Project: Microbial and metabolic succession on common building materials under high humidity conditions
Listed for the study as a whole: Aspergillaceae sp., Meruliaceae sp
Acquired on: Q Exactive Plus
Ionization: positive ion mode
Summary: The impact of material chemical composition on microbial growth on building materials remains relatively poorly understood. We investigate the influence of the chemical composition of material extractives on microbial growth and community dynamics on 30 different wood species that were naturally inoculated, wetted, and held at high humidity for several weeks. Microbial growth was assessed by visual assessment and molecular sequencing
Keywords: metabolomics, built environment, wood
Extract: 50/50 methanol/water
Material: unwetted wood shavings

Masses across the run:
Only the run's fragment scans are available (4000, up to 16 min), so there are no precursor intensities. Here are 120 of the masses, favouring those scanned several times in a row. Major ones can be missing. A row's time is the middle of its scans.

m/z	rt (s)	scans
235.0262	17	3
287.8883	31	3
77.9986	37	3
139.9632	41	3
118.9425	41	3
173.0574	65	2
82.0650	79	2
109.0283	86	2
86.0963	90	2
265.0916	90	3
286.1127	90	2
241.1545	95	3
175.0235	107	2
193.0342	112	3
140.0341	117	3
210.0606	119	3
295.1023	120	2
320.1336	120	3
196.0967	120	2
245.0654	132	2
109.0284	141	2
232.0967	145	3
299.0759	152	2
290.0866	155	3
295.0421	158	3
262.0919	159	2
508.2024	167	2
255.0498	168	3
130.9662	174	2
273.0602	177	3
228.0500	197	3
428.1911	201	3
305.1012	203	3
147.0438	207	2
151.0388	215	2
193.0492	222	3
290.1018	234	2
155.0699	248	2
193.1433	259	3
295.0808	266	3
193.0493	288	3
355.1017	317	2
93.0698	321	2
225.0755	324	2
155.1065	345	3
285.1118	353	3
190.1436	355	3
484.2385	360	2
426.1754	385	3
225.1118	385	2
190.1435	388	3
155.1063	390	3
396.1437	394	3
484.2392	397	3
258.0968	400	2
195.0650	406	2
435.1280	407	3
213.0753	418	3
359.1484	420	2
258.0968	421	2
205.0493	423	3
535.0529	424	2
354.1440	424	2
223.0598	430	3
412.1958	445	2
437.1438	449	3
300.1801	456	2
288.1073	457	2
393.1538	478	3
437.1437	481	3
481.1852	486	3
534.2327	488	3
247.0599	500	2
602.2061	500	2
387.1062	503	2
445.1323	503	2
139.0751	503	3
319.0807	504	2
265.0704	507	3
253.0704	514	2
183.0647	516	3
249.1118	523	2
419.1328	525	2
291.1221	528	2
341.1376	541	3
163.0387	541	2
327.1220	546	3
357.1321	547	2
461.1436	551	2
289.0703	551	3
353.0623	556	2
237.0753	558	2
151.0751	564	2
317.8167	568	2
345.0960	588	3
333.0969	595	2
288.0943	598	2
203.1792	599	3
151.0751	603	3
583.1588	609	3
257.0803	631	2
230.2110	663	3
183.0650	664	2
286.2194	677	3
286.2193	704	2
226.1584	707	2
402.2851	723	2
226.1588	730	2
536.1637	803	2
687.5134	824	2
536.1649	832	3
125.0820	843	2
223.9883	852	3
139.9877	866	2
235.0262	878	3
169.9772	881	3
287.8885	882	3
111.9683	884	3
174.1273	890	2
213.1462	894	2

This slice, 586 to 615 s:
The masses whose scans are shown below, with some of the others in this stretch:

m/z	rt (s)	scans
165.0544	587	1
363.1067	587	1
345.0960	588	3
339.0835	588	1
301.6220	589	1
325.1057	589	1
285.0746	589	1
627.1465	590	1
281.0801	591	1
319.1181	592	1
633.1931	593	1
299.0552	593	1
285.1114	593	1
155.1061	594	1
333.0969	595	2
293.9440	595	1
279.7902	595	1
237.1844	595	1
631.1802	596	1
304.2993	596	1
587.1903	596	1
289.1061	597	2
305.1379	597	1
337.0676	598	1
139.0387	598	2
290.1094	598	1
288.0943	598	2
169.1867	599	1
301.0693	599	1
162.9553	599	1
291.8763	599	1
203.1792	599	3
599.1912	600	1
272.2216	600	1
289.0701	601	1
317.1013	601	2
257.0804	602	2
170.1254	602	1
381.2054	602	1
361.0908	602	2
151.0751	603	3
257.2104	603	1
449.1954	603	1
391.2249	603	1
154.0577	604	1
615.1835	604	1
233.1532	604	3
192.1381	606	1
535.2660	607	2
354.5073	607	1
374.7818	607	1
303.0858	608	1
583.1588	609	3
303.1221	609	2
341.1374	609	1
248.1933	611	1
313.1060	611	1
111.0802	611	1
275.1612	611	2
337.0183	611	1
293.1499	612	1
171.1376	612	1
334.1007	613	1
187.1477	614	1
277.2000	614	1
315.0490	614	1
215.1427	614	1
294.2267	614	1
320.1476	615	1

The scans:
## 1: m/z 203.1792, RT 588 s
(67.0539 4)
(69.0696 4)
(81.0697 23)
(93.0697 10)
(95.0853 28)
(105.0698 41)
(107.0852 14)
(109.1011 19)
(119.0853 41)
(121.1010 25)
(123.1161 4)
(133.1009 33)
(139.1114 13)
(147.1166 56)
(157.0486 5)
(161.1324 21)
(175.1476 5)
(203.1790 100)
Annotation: Ion formula C15H23+; adduct and structure open. Estimated probability 1.00.
Fragment ions: m/z 67.0539 C5H7+ (loss of C10H16); m/z 69.0696 C5H9+ (loss of C10H14); m/z 81.0697 C6H9+ (loss of C9H14); m/z 93.0697 C7H9+ (loss of C8H14); m/z 95.0853 C7H11+ (loss of C8H12); m/z 105.0698 C8H9+ (loss of C7H14); m/z 107.0852 C8H11+ (loss of C7H12); m/z 109.1011 C8H13+ (loss of C7H10); m/z 119.0853 C9H11+ (loss of C6H12); m/z 121.1010 C9H13+ (loss of C6H10); m/z 123.1161 C9H15+ (loss of C6H8); m/z 133.1009 C10H13+ (loss of C5H10); m/z 147.1166 C11H15+ (loss of C4H8); m/z 161.1324 C12H17+ (loss of C3H6); m/z 175.1476 C13H19+ (loss of C2H4); m/z 203.1790 C15H23+ precursor

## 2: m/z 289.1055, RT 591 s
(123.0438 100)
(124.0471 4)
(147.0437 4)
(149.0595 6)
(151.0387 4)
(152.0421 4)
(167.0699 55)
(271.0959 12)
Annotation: C16H17O5+; most likely C16H16O5 as [M+H]+. No structure assigned. Estimated probability 0.96.
Fragment ions: m/z 123.0438 C7H7O2+ (loss of C9H10O3); m/z 149.0595 C9H9O2+ (loss of C7H8O3); m/z 151.0387 C8H7O3+ (loss of C8H10O2); m/z 167.0699 C9H11O3+ (loss of C7H6O2); m/z 271.0959 C16H15O4+ (loss of H2O)

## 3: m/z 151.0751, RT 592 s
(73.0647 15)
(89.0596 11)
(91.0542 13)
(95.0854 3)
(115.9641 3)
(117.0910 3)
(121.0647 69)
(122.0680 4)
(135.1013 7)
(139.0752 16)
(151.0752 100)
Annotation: Ion formula C9H11O2+; adduct and structure open. Estimated probability 1.00.
Fragment ions: m/z 91.0542 C7H7+ (loss of C2H4O2); m/z 95.0854 C7H11+ (loss of C2O2); m/z 121.0647 C8H9O+ (loss of CH2O); m/z 151.0752 C9H11O2+ precursor

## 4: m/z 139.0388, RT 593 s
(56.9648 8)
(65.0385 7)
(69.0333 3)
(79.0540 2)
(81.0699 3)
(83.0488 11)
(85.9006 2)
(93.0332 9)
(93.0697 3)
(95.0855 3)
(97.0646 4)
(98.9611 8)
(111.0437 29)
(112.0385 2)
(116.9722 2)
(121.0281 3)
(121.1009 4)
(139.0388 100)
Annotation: [M+H]+ of C7H6O3; best candidate, uncertain: 3,4-Dihydroxybenzaldehyde, O=Cc1ccc(O)c(O)c1. Estimated probability 0.59.
Candidates for C7H6O3 [M+H]+, with the chance of each: 3,4-Dihydroxybenzaldehyde, O=Cc1ccc(O)c(O)c1 59%; 2,3-Dihydroxybenzaldehyde, O=Cc1cccc(O)c1O 6%; 2,5-Dihydroxybenzaldehyde, O=Cc1cc(O)ccc1O 4%; none of these 31%
Fragment ions: m/z 65.0385 C5H5+ (loss of C2H2O3); m/z 69.0333 C4H5O+ (loss of C3H2O2); m/z 83.0488 C5H7O+ (loss of C2O2); m/z 93.0332 C6H5O+ (loss of CH2O2); m/z 111.0437 C6H7O2+ (loss of CO); m/z 121.0281 C7H5O2+ (loss of H2O); m/z 139.0388 C7H7O3+ precursor

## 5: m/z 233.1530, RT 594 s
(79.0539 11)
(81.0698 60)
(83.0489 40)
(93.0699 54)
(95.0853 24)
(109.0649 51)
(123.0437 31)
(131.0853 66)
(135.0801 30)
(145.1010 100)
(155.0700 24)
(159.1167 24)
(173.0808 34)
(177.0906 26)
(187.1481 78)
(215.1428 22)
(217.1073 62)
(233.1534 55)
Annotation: Ion formula C15H21O2+; adduct and structure open. Estimated probability 1.00.
Candidates for C15H20O2 [M+H]+, with the chance of each: C=C1C(=O)OC2CC3(C)CCCC(=C)C3CC12 36%; none of these 64%
Fragment ions: m/z 79.0539 C6H7+ (loss of C9H14O2); m/z 81.0698 C6H9+ (loss of C9H12O2); m/z 83.0489 C5H7O+ (loss of C10H14O); m/z 93.0699 C7H9+ (loss of C8H12O2); m/z 95.0853 C7H11+ (loss of C8H10O2); m/z 109.0649 C7H9O+ (loss of C8H12O); m/z 123.0437 C7H7O2+ (loss of C8H14); m/z 131.0853 C10H11+ (loss of C5H10O2); m/z 135.0801 C9H11O+ (loss of C6H10O); m/z 145.1010 C11H13+ (loss of C4H8O2); m/z 159.1167 C12H15+ (loss of C3H6O2); m/z 177.0906 C11H13O2+ (loss of C4H8); m/z 187.1481 C14H19+ (loss of CH2O2); m/z 215.1428 C15H19O+ (loss of H2O); m/z 233.1534 C15H21O2+ precursor

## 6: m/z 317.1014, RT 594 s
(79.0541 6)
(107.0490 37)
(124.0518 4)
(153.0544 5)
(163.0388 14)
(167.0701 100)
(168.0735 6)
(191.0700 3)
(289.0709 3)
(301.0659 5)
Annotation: Ion formula C17H17O6+; adduct and structure open. Estimated probability 0.99.
Fragment ions: m/z 79.0541 C6H7+; m/z 107.0490 C7H7O+; m/z 153.0544 C8H9O3+ (loss of C9H8O3); m/z 163.0388 C9H7O3+ (loss of C8H10O3); m/z 167.0701 C9H11O3+ (loss of C8H6O3)

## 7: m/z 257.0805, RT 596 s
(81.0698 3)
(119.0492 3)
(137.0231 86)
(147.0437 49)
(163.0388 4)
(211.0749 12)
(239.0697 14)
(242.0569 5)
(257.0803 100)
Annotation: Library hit: isoliquiritigenin; C15H12O4; [M+H]+; O=C(C=Cc1ccc(O)cc1)c1ccc(O)cc1O. The isomer Liquiritigenin (O=C1CC(c2ccc(O)cc2)Oc2cc(O)ccc21) fits about as well. (Phenylpropanoids and polyketides > Linear 1,3-diarylpropanoids).
Fragment ions: m/z 119.0492 C8H7O+ (loss of C7H6O3); m/z 137.0231 C7H5O3+ (loss of C8H8O); m/z 147.0437 C9H7O2+ (loss of C6H6O2); m/z 163.0388 C9H7O3+ (loss of C6H6O); m/z 211.0749 C14H11O2+ (loss of CH2O2); m/z 239.0697 C15H11O3+ (loss of H2O); m/z 257.0803 C15H13O4+ precursor

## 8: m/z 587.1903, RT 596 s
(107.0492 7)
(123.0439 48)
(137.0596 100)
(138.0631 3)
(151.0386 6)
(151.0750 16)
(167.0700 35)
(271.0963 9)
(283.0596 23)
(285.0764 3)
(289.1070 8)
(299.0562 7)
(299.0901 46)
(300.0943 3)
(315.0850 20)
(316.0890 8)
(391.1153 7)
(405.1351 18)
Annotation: Low-mass fragments fit 123.0439 C7H7O2+, 107.0492 C7H7O+. No confident formula. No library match.

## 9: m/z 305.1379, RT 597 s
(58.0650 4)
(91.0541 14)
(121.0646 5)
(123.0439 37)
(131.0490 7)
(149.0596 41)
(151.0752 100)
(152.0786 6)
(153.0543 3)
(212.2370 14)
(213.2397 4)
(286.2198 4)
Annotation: C17H21O5+; most likely C17H20O5 as [M+H]+. No structure assigned. Estimated probability 0.81.
Fragment ions: m/z 91.0541 C7H7+; m/z 121.0646 C8H9O+ (loss of C9H12O4); m/z 123.0439 C7H7O2+ (loss of C10H14O3); m/z 131.0490 C9H7O+ (loss of C8H14O4); m/z 149.0596 C9H9O2+ (loss of C8H12O3); m/z 151.0752 C9H11O2+ (loss of C8H10O3)

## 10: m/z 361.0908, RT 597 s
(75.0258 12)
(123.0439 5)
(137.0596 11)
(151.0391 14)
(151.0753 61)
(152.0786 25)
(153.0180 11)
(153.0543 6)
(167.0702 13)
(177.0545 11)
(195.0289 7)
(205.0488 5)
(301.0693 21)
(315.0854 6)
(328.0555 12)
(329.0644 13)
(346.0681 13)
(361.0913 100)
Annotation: Tentative composition C18H17O8+. Estimated probability 0.87.
Candidates for C18H16O8 [M+H]+, with the chance of each: Eupatin, COc1ccc(-c2oc3cc(OC)c(OC)c(O)c3c(=O)c2O)cc1O 10%; Oxyayanin B, COc1ccc(-c2oc3cc(OC)c(O)c(O)c3c(=O)c2OC)cc1O 6%; 3,5,7-trimethoxy-2-(3,4,5-trihydroxyphenyl)chromen-4-one, COc1cc(OC)c2c(=O)c(OC)c(-c3cc(O)c(O)c(O)c3)oc2c1 6%; none of these 78%
Fragment ions: m/z 123.0439 C7H7O2+; m/z 137.0596 C8H9O2+; m/z 151.0391 C8H7O3+; m/z 151.0753 C9H11O2+; m/z 153.0180 C7H5O4+; m/z 153.0543 C8H9O3+; m/z 167.0702 C9H11O3+ (loss of C9H6O5); m/z 177.0545 C10H9O3+ (loss of C8H8O5); m/z 195.0289 C9H7O5+ (loss of C9H10O3); m/z 205.0488 C11H9O4+ (loss of C7H8O4); m/z 301.0693 C16H13O6+ (loss of C2H4O2); m/z 315.0854 C17H15O6+ (loss of CH2O2); m/z 329.0644 C17H13O7+ (loss of CH4O); m/z 346.0681 C17H14O8+•; m/z 361.0913 C18H17O8+ precursor

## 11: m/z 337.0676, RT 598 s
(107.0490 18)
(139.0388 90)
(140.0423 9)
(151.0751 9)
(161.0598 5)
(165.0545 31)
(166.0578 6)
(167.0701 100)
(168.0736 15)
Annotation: Low-mass fragments fit 139.0388 C7H7O3+, 107.0490 C7H7O+. Candidate ion formulas, none certain: C14H13N2O8+ 0.20. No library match.

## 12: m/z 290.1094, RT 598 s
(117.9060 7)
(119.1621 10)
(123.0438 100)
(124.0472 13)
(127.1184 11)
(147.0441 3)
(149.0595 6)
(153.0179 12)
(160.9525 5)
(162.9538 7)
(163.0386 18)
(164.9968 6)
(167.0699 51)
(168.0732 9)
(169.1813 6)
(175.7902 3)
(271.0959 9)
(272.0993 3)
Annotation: Tentative composition C16H17O5+. The selected precursor is its M+1 isotope peak. Estimated probability 0.69.

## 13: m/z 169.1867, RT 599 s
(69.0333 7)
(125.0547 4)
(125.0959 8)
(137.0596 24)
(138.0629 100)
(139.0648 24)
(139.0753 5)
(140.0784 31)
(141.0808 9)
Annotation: No confident formula. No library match.

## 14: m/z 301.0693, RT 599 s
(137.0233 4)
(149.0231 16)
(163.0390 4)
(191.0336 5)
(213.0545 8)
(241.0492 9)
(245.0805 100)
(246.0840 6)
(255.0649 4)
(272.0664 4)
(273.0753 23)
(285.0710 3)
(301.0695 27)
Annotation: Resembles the [M+H-H2O]+ spectrum of Taxifolin (O=C1c2c(O)cc(O)cc2OC(c2ccc(O)c(O)c2)C1O, m/z 287.0550); the precursor differs by +CH2. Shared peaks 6, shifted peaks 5. That gives C16H13O6+. The scaffold is a hypothesis.
Fragment ions: m/z 137.0233 C7H5O3+ (loss of C9H8O3); m/z 149.0231 C8H5O3+ (loss of C8H8O3); m/z 163.0390 C9H7O3+ (loss of C7H6O3); m/z 213.0545 C13H9O3+ (loss of C3H4O3); m/z 241.0492 C14H9O4+ (loss of C2H4O2); m/z 245.0805 C14H13O4+ (loss of C2O2); m/z 255.0649 C15H11O4+ (loss of CH2O2); m/z 273.0753 C15H13O5+ (loss of CO); m/z 301.0695 C16H13O6+ precursor

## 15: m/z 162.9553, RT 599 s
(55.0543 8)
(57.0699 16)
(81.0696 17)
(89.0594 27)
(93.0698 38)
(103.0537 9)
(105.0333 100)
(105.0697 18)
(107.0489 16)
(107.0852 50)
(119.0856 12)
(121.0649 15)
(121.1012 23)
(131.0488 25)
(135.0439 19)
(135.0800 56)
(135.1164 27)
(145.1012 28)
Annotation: No confident formula. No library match.

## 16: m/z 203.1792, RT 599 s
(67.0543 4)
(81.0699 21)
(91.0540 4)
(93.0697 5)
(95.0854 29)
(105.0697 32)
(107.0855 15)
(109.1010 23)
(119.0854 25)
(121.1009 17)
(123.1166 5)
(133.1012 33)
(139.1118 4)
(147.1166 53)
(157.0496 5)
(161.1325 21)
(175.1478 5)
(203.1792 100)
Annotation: Ion formula C15H23+; adduct and structure open. Estimated probability 1.00.
Fragment ions: m/z 67.0543 C5H7+ (loss of C10H16); m/z 81.0699 C6H9+ (loss of C9H14); m/z 91.0540 C7H7+ (loss of C8H16); m/z 93.0697 C7H9+ (loss of C8H14); m/z 95.0854 C7H11+ (loss of C8H12); m/z 105.0697 C8H9+ (loss of C7H14); m/z 107.0855 C8H11+ (loss of C7H12); m/z 109.1010 C8H13+ (loss of C7H10); m/z 119.0854 C9H11+ (loss of C6H12); m/z 121.1009 C9H13+ (loss of C6H10); m/z 123.1166 C9H15+ (loss of C6H8); m/z 133.1012 C10H13+ (loss of C5H10); m/z 147.1166 C11H15+ (loss of C4H8); m/z 161.1325 C12H17+ (loss of C3H6); m/z 175.1478 C13H19+ (loss of C2H4); m/z 203.1792 C15H23+ precursor

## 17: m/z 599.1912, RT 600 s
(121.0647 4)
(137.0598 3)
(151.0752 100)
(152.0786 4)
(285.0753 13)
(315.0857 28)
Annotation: C32H32NaO10+; most likely C16H16O5 as [2M+Na]+. No structure assigned. Another ion of the same compound would help confirm this. Estimated probability 0.79.
Fragment ions: m/z 121.0647 C8H9O+; m/z 151.0752 C9H11O2+; m/z 285.0753 C16H13O5+; m/z 315.0857 C17H15O6+

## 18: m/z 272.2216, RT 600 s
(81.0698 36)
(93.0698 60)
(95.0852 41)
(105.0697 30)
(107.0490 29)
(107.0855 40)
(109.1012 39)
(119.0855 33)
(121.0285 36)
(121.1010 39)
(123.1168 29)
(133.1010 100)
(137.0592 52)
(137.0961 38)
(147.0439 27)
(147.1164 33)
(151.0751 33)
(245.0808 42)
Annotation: C15H30NO3+; most likely C15H26O3 as [M+NH4]+. No structure assigned. Estimated probability 0.98.
Fragment ions: m/z 81.0698 C6H9+ (loss of C9H21NO3); m/z 93.0698 C7H9+; m/z 95.0852 C7H11+ (loss of C8H19NO3); m/z 105.0697 C8H9+; m/z 107.0490 C7H7O+; m/z 107.0855 C8H11+; m/z 109.1012 C8H13+ (loss of C7H17NO3); m/z 119.0855 C9H11+; m/z 121.1010 C9H13+; m/z 123.1168 C9H15+ (loss of C6H15NO3); m/z 133.1010 C10H13+; m/z 137.0592 C8H9O2+; m/z 137.0961 C9H13O+; m/z 147.1164 C11H15+

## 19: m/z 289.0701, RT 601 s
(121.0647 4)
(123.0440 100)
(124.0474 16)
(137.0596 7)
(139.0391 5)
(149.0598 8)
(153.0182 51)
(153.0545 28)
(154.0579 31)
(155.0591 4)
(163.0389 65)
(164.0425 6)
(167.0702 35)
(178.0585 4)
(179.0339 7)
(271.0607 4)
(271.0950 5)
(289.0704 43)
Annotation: C15H13O6+; most likely C15H12O6 as [M+H]+. No structure assigned. Estimated probability 0.94.
Candidates for C15H12O6 [M+H]+, with the chance of each: 2',3,4,4',6'-pentahydroxychalcone, O=C(C=Cc1ccc(O)c(O)c1)c1c(O)cc(O)cc1O 15%; Eriodictyol, O=C1CC(c2ccc(O)c(O)c2)Oc2cc(O)cc(O)c21 13%; O=C1c2cc(O)cc(O)c2OCC1c1ccc(O)c(O)c1 8%; O=C1c2c(O)cc(O)cc2OC1Cc1ccc(O)c(O)c1 6%; 3',4',5,7-Tetrahydroxyisoflavanone, O=C1c2c(O)cc(O)cc2OCC1c1ccc(O)c(O)c1 3%; none of these 55%
Fragment ions: m/z 123.0440 C7H7O2+ (loss of C8H6O4); m/z 137.0596 C8H9O2+ (loss of C7H4O4); m/z 139.0391 C7H7O3+ (loss of C8H6O3); m/z 149.0598 C9H9O2+ (loss of C6H4O4); m/z 153.0182 C7H5O4+ (loss of C8H8O2); m/z 153.0545 C8H9O3+ (loss of C7H4O3); m/z 163.0389 C9H7O3+ (loss of C6H6O3); m/z 179.0339 C9H7O4+ (loss of C6H6O2); m/z 289.0704 C15H13O6+ precursor

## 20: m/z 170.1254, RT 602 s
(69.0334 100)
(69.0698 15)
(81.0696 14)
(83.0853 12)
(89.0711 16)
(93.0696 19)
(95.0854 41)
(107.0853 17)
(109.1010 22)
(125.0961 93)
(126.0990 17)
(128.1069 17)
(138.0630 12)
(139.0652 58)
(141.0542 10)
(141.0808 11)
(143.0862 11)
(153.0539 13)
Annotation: Low-mass fragments fit 89.0711 C3H9N2O+. No confident formula. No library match.

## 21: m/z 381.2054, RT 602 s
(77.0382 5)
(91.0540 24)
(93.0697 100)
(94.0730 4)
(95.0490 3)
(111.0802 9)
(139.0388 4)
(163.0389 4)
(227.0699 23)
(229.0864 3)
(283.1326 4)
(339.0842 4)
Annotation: Tentative composition C24H29O4+. Estimated probability 0.84.
Fragment ions: m/z 77.0382 C6H5+; m/z 91.0540 C7H7+; m/z 93.0697 C7H9+; m/z 111.0802 C7H11O+; m/z 163.0389 C9H7O3+; m/z 227.0699 C14H11O3+ (loss of C10H18O); m/z 283.1326 C18H19O3+ (loss of C6H10O)

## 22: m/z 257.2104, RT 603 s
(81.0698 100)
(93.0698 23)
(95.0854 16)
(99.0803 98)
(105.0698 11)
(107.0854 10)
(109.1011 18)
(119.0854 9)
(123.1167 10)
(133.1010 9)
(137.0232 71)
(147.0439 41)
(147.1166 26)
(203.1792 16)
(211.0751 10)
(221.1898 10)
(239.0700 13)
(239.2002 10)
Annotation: C15H29O3+; most likely C15H28O3 as [M+H]+. No structure assigned. Estimated probability 0.84.
Fragment ions: m/z 81.0698 C6H9+ (loss of C9H20O3); m/z 93.0698 C7H9+; m/z 95.0854 C7H11+ (loss of C8H18O3); m/z 99.0803 C6H11O+ (loss of C9H18O2); m/z 105.0698 C8H9+; m/z 107.0854 C8H11+; m/z 109.1011 C8H13+ (loss of C7H16O3); m/z 119.0854 C9H11+; m/z 123.1167 C9H15+ (loss of C6H14O3); m/z 133.1010 C10H13+; m/z 203.1792 C15H23+ (loss of 3 H2O); m/z 221.1898 C15H25O+ (loss of 2 H2O); m/z 239.2002 C15H27O2+ (loss of H2O)

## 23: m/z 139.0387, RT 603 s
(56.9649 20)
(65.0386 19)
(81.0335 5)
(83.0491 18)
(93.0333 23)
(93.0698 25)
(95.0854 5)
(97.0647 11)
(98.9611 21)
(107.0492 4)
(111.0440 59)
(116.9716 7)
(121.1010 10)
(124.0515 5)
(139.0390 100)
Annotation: [M+H]+ of C7H6O3; a weak lead is 3,4-Dihydroxybenzaldehyde, O=Cc1ccc(O)c(O)c1 or something close to it. Estimated probability 0.59.
Candidates for C7H6O3 [M+H]+, with the chance of each: 3,4-Dihydroxybenzaldehyde, O=Cc1ccc(O)c(O)c1 29%; 2,3-Dihydroxybenzaldehyde, O=Cc1cccc(O)c1O 6%; 2,5-Dihydroxybenzaldehyde, O=Cc1cc(O)ccc1O 4%; none of these 61%
Fragment ions: m/z 65.0386 C5H5+ (loss of C2H2O3); m/z 81.0335 C5H5O+ (loss of C2H2O2); m/z 83.0491 C5H7O+ (loss of C2O2); m/z 93.0333 C6H5O+ (loss of CH2O2); m/z 111.0440 C6H7O2+ (loss of CO); m/z 139.0390 C7H7O3+ precursor

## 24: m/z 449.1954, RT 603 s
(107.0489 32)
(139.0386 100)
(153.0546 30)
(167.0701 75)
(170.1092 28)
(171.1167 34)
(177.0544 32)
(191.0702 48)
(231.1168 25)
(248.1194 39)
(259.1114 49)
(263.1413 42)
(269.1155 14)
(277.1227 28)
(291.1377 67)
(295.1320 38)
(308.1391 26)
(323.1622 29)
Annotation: Tentative composition C27H29O6+. Estimated probability 0.61.
Fragment ions: m/z 107.0489 C7H7O+; m/z 139.0386 C7H7O3+; m/z 153.0546 C8H9O3+; m/z 167.0701 C9H11O3+; m/z 170.1092 C13H14+•; m/z 171.1167 C13H15+; m/z 177.0544 C10H9O3+; m/z 191.0702 C11H11O3+; m/z 231.1168 C18H15+; m/z 248.1194 C18H16O+•; m/z 259.1114 C19H15O+ (loss of C8H14O5); m/z 269.1155 C17H17O3+ (loss of C10H12O3); m/z 277.1227 C19H17O2+ (loss of C8H12O4); m/z 291.1377 C20H19O2+ (loss of C7H10O4); m/z 295.1320 C19H19O3+ (loss of C8H10O3); m/z 308.1391 C20H20O3+•; m/z 323.1622 C21H23O3+ (loss of C6H6O3)

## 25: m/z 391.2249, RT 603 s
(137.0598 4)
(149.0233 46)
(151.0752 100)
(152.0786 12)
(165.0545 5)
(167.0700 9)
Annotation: Candidate ion formulas, none certain: C18H35N2O5S+ 0.08. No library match.

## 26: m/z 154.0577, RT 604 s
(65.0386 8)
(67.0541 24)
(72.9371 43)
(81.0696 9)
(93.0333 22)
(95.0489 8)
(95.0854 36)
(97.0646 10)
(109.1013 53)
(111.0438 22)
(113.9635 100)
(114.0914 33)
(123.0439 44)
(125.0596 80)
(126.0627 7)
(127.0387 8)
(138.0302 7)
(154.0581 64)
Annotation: Ion formula C8H9O3+; adduct and structure open. The selected precursor is its M+1 isotope peak.

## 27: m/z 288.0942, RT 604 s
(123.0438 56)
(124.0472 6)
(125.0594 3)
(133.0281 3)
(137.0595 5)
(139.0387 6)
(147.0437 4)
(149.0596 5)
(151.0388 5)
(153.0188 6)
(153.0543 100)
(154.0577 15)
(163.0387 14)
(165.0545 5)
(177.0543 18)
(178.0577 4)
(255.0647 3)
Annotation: Low-mass fragments fit 153.0543 C8H9O3+, 139.0387 C7H7O3+, 123.0438 C7H7O2+. No confident formula. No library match.

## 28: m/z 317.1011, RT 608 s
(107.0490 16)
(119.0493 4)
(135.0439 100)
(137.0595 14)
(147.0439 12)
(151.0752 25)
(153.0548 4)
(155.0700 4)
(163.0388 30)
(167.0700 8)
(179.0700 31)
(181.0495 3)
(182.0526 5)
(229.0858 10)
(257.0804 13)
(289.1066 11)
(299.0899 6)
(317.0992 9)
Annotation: C17H17O6+; most likely C17H16O6 as [M+H]+. No structure assigned. Estimated probability 0.91.
Candidates for C17H16O6 [M+H]+, with the chance of each: COc1cc(C2COc3cc(O)ccc3C2=O)cc(OC)c1O 10%; violanone, COc1ccc(C2COc3cc(O)ccc3C2=O)c(OC)c1O 9%; COc1cc(C2COc3cc(O)ccc3C2=O)cc(O)c1OC (in silico) 8%; none of these 73%
Fragment ions: m/z 107.0490 C7H7O+; m/z 135.0439 C8H7O2+ (loss of C9H10O4); m/z 137.0595 C8H9O2+ (loss of C9H8O4); m/z 147.0439 C9H7O2+ (loss of C8H10O4); m/z 151.0752 C9H11O2+ (loss of C8H6O4); m/z 153.0548 C8H9O3+ (loss of C9H8O3); m/z 155.0700 C8H11O3+ (loss of C9H6O3); m/z 163.0388 C9H7O3+ (loss of C8H10O3); m/z 167.0700 C9H11O3+ (loss of C8H6O3); m/z 179.0700 C10H11O3+ (loss of C7H6O3); m/z 229.0858 C14H13O3+ (loss of C3H4O3); m/z 257.0804 C15H13O4+ (loss of C2H4O2); m/z 289.1066 C16H17O5+ (loss of CO); m/z 299.0899 C17H15O5+ (loss of H2O); m/z 317.0992 C17H17O6+ precursor

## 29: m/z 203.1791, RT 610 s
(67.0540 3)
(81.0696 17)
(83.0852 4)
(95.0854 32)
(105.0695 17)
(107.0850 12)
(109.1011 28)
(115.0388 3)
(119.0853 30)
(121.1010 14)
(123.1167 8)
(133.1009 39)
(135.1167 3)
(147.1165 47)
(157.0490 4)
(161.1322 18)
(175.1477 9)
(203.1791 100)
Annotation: Ion formula C15H23+; adduct and structure open. Estimated probability 1.00.
Fragment ions: m/z 67.0540 C5H7+ (loss of C10H16); m/z 81.0696 C6H9+ (loss of C9H14); m/z 83.0852 C6H11+ (loss of C9H12); m/z 95.0854 C7H11+ (loss of C8H12); m/z 105.0695 C8H9+ (loss of C7H14); m/z 107.0850 C8H11+ (loss of C7H12); m/z 109.1011 C8H13+ (loss of C7H10); m/z 119.0853 C9H11+ (loss of C6H12); m/z 121.1010 C9H13+ (loss of C6H10); m/z 123.1167 C9H15+ (loss of C6H8); m/z 133.1009 C10H13+ (loss of C5H10); m/z 135.1167 C10H15+ (loss of C5H8); m/z 147.1165 C11H15+ (loss of C4H8); m/z 161.1322 C12H17+ (loss of C3H6); m/z 175.1477 C13H19+ (loss of C2H4); m/z 203.1791 C15H23+ precursor

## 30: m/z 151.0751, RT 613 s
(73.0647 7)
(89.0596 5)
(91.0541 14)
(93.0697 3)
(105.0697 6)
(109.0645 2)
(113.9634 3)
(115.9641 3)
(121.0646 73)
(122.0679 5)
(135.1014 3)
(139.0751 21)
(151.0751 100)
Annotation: Ion formula C9H11O2+; adduct and structure open. Estimated probability 1.00.
Fragment ions: m/z 91.0541 C7H7+ (loss of C2H4O2); m/z 105.0697 C8H9+ (loss of CH2O2); m/z 121.0646 C8H9O+ (loss of CH2O); m/z 151.0751 C9H11O2+ precursor

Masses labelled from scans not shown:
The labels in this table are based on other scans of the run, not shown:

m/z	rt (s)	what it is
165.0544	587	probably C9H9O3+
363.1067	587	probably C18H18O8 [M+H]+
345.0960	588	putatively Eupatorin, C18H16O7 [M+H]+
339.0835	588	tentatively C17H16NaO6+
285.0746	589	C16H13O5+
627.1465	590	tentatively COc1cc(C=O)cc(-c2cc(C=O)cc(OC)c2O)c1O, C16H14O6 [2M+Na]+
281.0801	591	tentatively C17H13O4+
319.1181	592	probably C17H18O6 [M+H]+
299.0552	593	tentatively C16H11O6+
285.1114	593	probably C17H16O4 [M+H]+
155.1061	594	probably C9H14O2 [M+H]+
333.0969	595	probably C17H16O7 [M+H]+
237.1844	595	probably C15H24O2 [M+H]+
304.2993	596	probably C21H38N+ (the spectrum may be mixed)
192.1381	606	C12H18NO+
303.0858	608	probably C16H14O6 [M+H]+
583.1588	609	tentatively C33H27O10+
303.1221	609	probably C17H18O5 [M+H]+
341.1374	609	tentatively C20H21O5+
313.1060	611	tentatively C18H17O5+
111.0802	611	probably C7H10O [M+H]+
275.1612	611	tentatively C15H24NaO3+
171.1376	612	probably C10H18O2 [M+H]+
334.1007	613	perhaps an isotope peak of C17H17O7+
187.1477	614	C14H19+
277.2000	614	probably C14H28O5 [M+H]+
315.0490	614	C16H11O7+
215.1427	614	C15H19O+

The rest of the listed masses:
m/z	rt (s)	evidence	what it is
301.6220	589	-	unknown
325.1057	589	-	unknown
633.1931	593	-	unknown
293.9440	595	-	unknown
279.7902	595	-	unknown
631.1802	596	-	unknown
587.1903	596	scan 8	unknown
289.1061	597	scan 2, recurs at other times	probably C16H16O5 [M+H]+ (perhaps background, or a peak's tail)
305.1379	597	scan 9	probably C17H20O5 [M+H]+
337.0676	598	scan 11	unknown
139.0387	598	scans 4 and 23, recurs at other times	tentatively 3,4-Dihydroxybenzaldehyde, C7H6O3 [M+H]+ (perhaps background, or a peak's tail)
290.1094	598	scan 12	perhaps an isotope peak of C16H17O5+
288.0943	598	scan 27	unknown
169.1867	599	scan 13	unknown
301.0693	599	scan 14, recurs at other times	C16H13O6+ (perhaps background, or a peak's tail)
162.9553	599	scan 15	unknown
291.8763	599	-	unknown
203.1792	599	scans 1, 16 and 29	C15H23+
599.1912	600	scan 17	probably C16H16O5 [2M+Na]+
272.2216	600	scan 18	probably C15H26O3 [M+NH4]+
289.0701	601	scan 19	probably C15H12O6 [M+H]+
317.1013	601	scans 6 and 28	probably C17H16O6 [M+H]+
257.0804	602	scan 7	putatively isoliquiritigenin or an isomer, C15H12O4 [M+H]+
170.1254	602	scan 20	unknown
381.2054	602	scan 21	tentatively C24H29O4+
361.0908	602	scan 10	tentatively C18H17O8+
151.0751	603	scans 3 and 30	C9H11O2+
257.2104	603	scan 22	probably C15H28O3 [M+H]+
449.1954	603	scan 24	tentatively C27H29O6+
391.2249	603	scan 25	unknown
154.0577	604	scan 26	perhaps an isotope peak of C8H9O3+
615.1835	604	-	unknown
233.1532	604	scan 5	C15H21O2+
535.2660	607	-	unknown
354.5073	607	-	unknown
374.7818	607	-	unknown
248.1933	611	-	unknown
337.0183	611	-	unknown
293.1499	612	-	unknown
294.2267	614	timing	probably [M+NH4]+ of the molecule that gives 277.2000 (C14H28O5)
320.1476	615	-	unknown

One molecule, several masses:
- At 614 s, 2 masses probably come from one molecule, C14H28O5: 277.2000 [M+H]+ and 294.2267 [M+NH4]+.